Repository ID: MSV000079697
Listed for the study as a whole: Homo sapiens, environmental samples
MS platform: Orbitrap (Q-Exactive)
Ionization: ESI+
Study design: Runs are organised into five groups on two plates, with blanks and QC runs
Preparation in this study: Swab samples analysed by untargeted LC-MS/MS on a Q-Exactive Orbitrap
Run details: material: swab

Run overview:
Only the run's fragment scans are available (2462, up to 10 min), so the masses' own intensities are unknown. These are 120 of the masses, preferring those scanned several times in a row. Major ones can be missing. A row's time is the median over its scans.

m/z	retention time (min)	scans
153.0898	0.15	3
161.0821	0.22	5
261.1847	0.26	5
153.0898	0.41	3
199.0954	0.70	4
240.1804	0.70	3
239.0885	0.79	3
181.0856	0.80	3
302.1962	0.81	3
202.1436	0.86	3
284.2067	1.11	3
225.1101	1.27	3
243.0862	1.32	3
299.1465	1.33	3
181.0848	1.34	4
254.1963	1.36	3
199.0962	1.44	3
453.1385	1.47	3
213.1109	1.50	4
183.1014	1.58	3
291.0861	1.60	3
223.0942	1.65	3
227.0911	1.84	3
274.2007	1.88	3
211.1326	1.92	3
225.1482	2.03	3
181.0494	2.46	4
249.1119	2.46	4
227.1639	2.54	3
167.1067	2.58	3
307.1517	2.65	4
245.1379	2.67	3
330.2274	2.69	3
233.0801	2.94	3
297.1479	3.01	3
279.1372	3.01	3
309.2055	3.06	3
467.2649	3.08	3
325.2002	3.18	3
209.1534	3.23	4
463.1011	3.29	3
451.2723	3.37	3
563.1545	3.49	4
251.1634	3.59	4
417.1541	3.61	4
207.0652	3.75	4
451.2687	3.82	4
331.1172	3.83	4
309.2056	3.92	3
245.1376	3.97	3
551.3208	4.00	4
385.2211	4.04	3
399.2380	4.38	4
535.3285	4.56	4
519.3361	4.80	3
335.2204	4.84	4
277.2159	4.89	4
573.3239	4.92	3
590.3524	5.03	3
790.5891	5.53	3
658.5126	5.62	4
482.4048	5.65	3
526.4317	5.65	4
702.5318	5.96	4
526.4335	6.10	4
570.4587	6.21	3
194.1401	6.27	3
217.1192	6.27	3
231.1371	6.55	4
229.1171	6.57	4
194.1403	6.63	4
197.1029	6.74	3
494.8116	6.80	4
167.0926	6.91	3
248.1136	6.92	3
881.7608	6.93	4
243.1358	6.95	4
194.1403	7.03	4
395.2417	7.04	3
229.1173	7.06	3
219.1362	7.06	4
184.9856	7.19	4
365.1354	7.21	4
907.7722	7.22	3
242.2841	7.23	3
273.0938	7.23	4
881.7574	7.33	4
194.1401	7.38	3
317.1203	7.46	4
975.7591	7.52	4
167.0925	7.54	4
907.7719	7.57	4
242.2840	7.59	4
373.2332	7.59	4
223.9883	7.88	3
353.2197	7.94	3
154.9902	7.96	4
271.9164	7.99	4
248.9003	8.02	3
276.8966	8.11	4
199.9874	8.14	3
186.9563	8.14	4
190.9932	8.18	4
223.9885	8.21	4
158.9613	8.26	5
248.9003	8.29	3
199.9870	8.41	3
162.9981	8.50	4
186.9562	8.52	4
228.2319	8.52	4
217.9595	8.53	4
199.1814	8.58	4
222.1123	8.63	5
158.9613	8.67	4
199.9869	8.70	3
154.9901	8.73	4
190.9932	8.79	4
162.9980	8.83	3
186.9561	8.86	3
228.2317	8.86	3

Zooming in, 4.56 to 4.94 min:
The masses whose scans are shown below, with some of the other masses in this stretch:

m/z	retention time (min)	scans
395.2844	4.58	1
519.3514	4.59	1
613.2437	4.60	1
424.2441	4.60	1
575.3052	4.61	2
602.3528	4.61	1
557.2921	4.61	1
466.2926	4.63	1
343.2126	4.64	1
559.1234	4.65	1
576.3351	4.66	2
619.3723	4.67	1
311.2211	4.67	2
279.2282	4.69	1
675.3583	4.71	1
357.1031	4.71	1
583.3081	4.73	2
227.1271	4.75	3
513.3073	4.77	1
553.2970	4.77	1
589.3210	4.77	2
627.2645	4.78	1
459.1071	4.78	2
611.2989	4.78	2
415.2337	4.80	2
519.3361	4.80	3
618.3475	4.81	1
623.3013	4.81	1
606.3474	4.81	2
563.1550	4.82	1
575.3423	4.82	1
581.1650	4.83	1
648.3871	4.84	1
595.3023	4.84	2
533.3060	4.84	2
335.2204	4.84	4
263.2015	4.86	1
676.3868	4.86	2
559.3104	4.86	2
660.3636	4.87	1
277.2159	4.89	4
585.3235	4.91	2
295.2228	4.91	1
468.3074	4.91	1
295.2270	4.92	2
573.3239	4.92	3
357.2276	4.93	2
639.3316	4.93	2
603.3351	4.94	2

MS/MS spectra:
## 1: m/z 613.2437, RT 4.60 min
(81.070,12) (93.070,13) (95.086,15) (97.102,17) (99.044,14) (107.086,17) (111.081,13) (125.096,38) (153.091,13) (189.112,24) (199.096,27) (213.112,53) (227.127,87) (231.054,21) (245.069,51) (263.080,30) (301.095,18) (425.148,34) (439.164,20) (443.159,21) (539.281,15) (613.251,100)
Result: Small ions: 111.081 C7H11O+, 107.086 C8H11+, 99.044 C5H7O2+, 97.102 C7H13+, 95.086 C7H11+, 93.070 C7H9+, 81.070 C6H9+. No formula scored well. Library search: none.

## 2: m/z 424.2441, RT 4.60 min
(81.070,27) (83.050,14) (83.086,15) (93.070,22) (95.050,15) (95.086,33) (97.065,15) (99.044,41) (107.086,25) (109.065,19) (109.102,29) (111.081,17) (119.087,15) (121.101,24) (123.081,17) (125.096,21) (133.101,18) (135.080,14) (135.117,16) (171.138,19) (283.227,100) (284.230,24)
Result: [M+H]+ of LPE 14:1, C19H38NO7P (rule-based lipid annotation).
Assigned peaks:
283.227 C17H31O3+
171.138 C10H19O2+
135.117 C10H15+
133.101 C10H13+
111.081 C7H11O+
109.102 C8H13+
109.065 C7H9O+
107.086 C8H11+
99.044 C5H7O2+
97.065 C6H9O+
95.086 C7H11+
95.050 C6H7O+
93.070 C7H9+
83.086 C6H11+
83.050 C5H7O+
81.070 C6H9+

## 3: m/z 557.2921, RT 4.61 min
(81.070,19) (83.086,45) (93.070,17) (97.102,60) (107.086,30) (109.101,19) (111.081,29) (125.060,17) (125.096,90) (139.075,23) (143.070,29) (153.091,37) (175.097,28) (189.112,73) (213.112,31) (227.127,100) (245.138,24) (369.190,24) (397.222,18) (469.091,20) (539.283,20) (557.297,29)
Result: The ion is C28H45O11+.
Assigned peaks:
557.297 C28H45O11+ precursor
397.222 C21H33O7+
227.127 C12H19O4+
213.112 C11H17O4+
189.112 C9H17O4+
175.097 C8H15O4+
153.091 C9H13O2+
143.070 C7H11O3+
139.075 C8H11O2+
125.060 C7H9O2+
111.081 C7H11O+
109.101 C8H13+
107.086 C8H11+
97.102 C7H13+
93.070 C7H9+
83.086 C6H11+
81.070 C6H9+

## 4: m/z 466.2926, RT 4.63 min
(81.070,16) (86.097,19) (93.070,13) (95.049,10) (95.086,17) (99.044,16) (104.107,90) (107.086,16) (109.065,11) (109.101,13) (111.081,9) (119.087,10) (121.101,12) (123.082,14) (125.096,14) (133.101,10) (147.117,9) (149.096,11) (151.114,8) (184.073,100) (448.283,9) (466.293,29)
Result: [M+H]+ of LPC 14:1, C22H44NO7P (rule-based lipid annotation). Double-bond position and branching are not determined.
Assigned peaks:
466.293 C22H45NO7P+ precursor
448.283 C22H43NO6P+ (H2O lost)
184.073 C5H15NO4P+
149.096 C10H13O+
147.117 C11H15+
133.101 C10H13+
111.081 C7H11O+
109.101 C8H13+
109.065 C7H9O+
107.086 C8H11+
104.107 C5H14NO+
99.044 C5H7O2+
95.086 C7H11+
95.049 C6H7O+
93.070 C7H9+
86.097 C5H12N+
81.070 C6H9+

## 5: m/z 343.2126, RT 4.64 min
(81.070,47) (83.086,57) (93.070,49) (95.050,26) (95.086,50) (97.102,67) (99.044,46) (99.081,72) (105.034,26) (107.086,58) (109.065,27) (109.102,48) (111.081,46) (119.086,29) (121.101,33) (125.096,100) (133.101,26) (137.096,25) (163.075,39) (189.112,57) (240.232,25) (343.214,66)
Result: Tentative formulas, best first: C19H27N4O2+, score 0.60. The first would be C19H26N4O2 as [M+H]+. If C19H27N4O2+: fragments: 163.075 C10H11O2+, 137.096 C9H13O+, 133.101 C10H13+, 119.086 C9H11+, 111.081 C7H11O+, 109.102 C8H13+, 109.065 C7H9O+, 107.086 C8H11+, 105.034 C7H5O+, 99.081 C6H11O+, 99.044 C5H7O2+, 97.102 C7H13+, 95.086 C7H11+, 95.050 C6H7O+, 93.070 C7H9+, 83.086 C6H11+, 81.070 C6H9+. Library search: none. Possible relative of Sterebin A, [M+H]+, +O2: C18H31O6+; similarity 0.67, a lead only.

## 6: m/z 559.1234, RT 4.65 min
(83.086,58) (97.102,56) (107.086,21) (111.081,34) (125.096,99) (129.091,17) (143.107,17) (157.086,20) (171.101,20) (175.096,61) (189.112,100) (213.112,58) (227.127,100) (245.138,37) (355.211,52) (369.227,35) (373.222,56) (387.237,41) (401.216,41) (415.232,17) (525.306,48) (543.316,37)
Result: Tentative composition C30H23O11+.

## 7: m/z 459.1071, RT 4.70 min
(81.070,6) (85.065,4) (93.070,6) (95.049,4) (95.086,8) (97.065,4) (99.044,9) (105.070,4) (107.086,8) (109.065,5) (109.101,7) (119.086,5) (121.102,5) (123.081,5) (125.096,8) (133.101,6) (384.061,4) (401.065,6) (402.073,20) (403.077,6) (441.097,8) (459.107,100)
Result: Tentative composition C26H19O8+.

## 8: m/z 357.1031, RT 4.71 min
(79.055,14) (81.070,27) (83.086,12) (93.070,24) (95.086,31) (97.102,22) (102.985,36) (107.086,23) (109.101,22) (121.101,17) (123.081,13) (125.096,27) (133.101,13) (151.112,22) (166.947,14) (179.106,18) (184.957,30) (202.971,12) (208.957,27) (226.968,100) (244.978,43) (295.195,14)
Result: Small ions: 151.112 C10H15O+, 133.101 C10H13+, 109.101 C8H13+, 107.086 C8H11+, 97.102 C7H13+, 95.086 C7H11+, 93.070 C7H9+, 83.086 C6H11+, 81.070 C6H9+, 79.055 C6H7+. Tentative formulas, best first: C16H22ClN2O3S+, score 0.23. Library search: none.

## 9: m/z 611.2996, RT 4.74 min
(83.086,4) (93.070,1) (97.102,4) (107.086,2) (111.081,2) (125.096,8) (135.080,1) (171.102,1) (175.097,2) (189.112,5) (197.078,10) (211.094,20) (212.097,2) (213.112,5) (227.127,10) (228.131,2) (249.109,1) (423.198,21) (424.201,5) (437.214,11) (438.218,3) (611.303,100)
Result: Small ions: 171.102 C9H15O3+, 111.081 C7H11O+, 107.086 C8H11+, 97.102 C7H13+, 93.070 C7H9+, 83.086 C6H11+. No formula scored well. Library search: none.

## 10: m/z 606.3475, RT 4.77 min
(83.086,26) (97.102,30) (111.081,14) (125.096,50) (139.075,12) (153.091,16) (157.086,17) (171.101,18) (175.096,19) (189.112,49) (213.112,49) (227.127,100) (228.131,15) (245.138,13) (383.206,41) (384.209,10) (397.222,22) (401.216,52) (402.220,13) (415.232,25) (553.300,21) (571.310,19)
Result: Tentative composition C29H52NO12+.
Assigned peaks:
571.310 C29H47O11+ (H2O + NH3 lost)
553.300 C29H45O10+ (2 H2O + NH3 lost)
415.232 C21H35O8+
401.216 C20H33O8+
397.222 C21H33O7+
383.206 C20H31O7+
245.138 C12H21O5+
227.127 C12H19O4+
213.112 C11H17O4+
189.112 C9H17O4+
175.096 C8H15O4+
171.101 C9H15O3+
157.086 C8H13O3+
153.091 C9H13O2+
139.075 C8H11O2+
111.081 C7H11O+
97.102 C7H13+
83.086 C6H11+

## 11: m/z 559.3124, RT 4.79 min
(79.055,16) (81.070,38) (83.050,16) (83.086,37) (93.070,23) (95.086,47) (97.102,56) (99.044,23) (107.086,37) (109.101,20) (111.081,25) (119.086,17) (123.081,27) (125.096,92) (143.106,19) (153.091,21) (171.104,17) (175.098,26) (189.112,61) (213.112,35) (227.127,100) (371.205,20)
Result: Small ions: 119.086 C9H11+, 111.081 C7H11O+, 109.101 C8H13+, 107.086 C8H11+, 99.044 C5H7O2+, 97.102 C7H13+, 95.086 C7H11+, 93.070 C7H9+, 83.086 C6H11+, 83.050 C5H7O+, 81.070 C6H9+, 79.055 C6H7+. Tentative formulas, best first: C28H47O11+, score 0.18; C29H43N4O7+, score 0.09. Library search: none.

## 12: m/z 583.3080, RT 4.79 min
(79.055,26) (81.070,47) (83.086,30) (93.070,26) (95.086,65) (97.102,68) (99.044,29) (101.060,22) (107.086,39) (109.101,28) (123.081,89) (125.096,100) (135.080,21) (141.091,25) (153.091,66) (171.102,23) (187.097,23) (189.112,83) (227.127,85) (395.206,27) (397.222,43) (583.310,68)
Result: Tentative composition C28H48NaO11+. This ion alone may not settle the call.
Assigned peaks:
583.310 C28H48NaO11+ precursor
397.222 C21H33O7+
395.206 C21H31O7+
227.127 C12H19O4+
189.112 C9H17O4+
187.097 C9H15O4+
171.102 C9H15O3+
153.091 C9H13O2+
141.091 C8H13O2+
109.101 C8H13+
107.086 C8H11+
101.060 C5H9O2+
99.044 C5H7O2+
97.102 C7H13+
95.086 C7H11+
93.070 C7H9+
83.086 C6H11+
81.070 C6H9+
79.055 C6H7+

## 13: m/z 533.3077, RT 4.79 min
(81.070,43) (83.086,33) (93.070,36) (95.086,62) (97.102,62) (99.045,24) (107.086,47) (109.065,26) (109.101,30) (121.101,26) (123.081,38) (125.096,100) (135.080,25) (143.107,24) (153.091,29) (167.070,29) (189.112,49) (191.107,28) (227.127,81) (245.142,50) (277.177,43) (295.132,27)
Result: Small ions: 143.107 C8H15O2+, 109.101 C8H13+, 109.065 C7H9O+, 107.086 C8H11+, 99.045 C5H7O2+, 97.102 C7H13+, 95.086 C7H11+, 93.070 C7H9+, 83.086 C6H11+, 81.070 C6H9+. Tentative formulas, best first: C26H49N2O5S2+, score 0.28; C25H45N2O10+, score 0.10. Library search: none.

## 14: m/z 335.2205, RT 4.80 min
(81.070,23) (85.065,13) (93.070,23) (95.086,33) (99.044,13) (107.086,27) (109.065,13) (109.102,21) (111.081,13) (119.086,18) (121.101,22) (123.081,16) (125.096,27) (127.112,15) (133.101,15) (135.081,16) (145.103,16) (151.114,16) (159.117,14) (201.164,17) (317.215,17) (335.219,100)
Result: Tentative composition C18H32NaO4+.
Assigned peaks:
335.219 C18H32NaO4+ precursor
201.164 C15H21+
159.117 C12H15+
133.101 C10H13+
127.112 C8H15O+
119.086 C9H11+
111.081 C7H11O+
109.102 C8H13+
109.065 C7H9O+
107.086 C8H11+
99.044 C5H7O2+
95.086 C7H11+
93.070 C7H9+
85.065 C5H9O+
81.070 C6H9+

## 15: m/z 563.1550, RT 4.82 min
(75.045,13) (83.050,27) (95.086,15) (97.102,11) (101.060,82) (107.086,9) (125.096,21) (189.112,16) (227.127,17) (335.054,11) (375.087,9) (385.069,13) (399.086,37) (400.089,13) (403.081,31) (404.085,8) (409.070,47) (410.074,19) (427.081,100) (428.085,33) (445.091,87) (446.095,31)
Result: Likely formula C30H26O11 ([M+H]+, ion C30H27O11+).
Assigned peaks:
445.091 C25H17O8+
427.081 C25H15O7+
403.081 C23H15O7+
399.086 C24H15O6+
375.087 C22H15O6+
335.054 C19H11O6+
107.086 C8H11+
101.060 C5H9O2+
97.102 C7H13+
95.086 C7H11+
83.050 C5H7O+
75.045 C3H7O2+

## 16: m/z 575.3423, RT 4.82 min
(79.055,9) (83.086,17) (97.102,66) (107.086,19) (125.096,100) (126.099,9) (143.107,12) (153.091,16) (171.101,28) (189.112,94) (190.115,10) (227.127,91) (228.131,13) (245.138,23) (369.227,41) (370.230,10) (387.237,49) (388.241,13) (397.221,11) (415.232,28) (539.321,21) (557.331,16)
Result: Tentative composition C29H51O11+.
Assigned peaks:
557.331 C29H49O10+ (H2O lost)
539.321 C29H47O9+ (2 H2O lost)
415.232 C21H35O8+
397.221 C21H33O7+
387.237 C20H35O7+
369.227 C20H33O6+
245.138 C12H21O5+
227.127 C12H19O4+
189.112 C9H17O4+
171.101 C9H15O3+
153.091 C9H13O2+
143.107 C8H15O2+
107.086 C8H11+
97.102 C7H13+
83.086 C6H11+
79.055 C6H7+

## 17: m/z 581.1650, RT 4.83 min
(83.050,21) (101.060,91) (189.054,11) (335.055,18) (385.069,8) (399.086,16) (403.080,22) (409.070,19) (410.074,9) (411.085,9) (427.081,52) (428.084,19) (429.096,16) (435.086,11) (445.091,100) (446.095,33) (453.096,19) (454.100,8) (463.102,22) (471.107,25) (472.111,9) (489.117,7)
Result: Likely formula C30H28O12 ([M+H]+, ion C30H29O12+).
Assigned peaks:
489.117 C27H21O9+ (C3H8O3 lost)
471.107 C27H19O8+
463.102 C25H19O9+
453.096 C27H17O7+
445.091 C25H17O8+
435.086 C27H15O6+
403.080 C23H15O7+
399.086 C24H15O6+
335.055 C19H11O6+
189.054 C11H9O3+
101.060 C5H9O2+
83.050 C5H7O+

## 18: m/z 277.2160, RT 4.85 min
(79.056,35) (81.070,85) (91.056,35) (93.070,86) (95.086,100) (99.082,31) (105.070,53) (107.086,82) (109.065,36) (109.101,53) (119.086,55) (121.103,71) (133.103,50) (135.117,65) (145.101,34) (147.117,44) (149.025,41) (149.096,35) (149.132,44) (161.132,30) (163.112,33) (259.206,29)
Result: Losses from the precursor: H2O to 259.206. Tentative formulas, best first: C18H29O2+, score 0.88. If C18H29O2+: fragment formulas: 259.206 C18H27O+, 163.112 C11H15O+, 161.132 C12H17+, 149.132 C11H17+, 149.096 C10H13O+, 147.117 C11H15+, 145.101 C11H13+, 135.117 C10H15+, 119.086 C9H11+, 109.101 C8H13+, 109.065 C7H9O+, 107.086 C8H11+, 105.070 C8H9+, 95.086 C7H11+, 93.070 C7H9+, 81.070 C6H9+. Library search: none.

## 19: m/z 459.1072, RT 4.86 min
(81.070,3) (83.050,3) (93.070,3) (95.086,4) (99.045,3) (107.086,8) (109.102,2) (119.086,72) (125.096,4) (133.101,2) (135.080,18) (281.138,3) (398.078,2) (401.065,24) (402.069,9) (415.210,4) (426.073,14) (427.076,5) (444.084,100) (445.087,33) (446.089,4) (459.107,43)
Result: Small ions: 119.086 C9H11+, 107.086 C8H11+. No formula scored well. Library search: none.

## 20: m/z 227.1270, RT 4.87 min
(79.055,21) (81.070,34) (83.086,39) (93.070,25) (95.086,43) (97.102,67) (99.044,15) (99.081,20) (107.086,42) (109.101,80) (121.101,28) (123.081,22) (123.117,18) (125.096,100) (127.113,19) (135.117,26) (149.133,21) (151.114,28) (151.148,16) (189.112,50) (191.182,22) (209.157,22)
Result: Losses from the precursor: C5H8O4 to 95.086, C6H10O4 to 81.070. Small ions: 151.148 C11H19+, 149.133 C11H17+, 135.117 C10H15+, 123.117 C9H15+, 109.101 C8H13+, 107.086 C8H11+, 99.081 C6H11O+, 99.044 C5H7O2+, 97.102 C7H13+, 95.086 C7H11+, 93.070 C7H9+, 83.086 C6H11+, 81.070 C6H9+, 79.055 C6H7+. Tentative formulas, best first: C12H19O4+, score 0.36. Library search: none.

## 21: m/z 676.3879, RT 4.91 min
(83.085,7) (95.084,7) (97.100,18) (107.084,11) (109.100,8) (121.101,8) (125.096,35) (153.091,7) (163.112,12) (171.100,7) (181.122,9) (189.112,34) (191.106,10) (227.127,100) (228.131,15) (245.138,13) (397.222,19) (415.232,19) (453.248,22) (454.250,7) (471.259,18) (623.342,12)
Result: Small ions: 163.112 C11H15O+. No formula scored well. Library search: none.

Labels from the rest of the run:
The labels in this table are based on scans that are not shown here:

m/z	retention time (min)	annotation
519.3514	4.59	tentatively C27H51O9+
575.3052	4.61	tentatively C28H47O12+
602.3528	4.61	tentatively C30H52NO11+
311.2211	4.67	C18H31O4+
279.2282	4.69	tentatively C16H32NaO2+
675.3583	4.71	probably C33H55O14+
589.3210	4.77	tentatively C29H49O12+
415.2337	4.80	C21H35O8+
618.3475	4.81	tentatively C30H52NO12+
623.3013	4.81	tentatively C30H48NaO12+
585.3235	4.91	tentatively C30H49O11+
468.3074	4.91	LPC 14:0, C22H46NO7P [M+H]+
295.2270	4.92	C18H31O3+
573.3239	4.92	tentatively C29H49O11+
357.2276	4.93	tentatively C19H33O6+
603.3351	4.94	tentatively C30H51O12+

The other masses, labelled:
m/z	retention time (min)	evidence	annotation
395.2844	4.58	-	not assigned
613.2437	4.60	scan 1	not assigned
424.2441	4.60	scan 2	LPE 14:1, C19H38NO7P [M+H]+
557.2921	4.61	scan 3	C28H45O11+
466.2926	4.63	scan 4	LPC 14:1, C22H44NO7P [M+H]+
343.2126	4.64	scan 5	not assigned
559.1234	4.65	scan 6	tentatively C30H23O11+
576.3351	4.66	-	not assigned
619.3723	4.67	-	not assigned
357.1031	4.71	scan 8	not assigned
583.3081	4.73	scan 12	tentatively C28H48NaO11+
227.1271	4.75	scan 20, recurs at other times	not assigned (perhaps background, or a peak's tail)
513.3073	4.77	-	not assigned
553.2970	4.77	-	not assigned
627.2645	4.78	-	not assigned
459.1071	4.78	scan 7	tentatively C26H19O8+
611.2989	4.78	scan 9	not assigned
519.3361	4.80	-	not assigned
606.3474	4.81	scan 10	tentatively C29H52NO12+
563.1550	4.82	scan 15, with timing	probably [M+H-H2O]+ of the molecule that gives 581.1650 (C30H28O12)
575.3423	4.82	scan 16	tentatively C29H51O11+
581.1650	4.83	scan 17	probably C30H28O12 [M+H]+
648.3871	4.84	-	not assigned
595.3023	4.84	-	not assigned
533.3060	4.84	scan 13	not assigned
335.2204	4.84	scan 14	tentatively C18H32NaO4+
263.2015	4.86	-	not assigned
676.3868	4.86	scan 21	not assigned
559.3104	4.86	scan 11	not assigned
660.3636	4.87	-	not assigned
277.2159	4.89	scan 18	not assigned
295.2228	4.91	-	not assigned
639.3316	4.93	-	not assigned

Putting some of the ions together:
- At 4.83 min, 2 masses probably come from one molecule, C30H28O12: 581.1650 [M+H]+ and 563.1550 [M+H-H2O]+.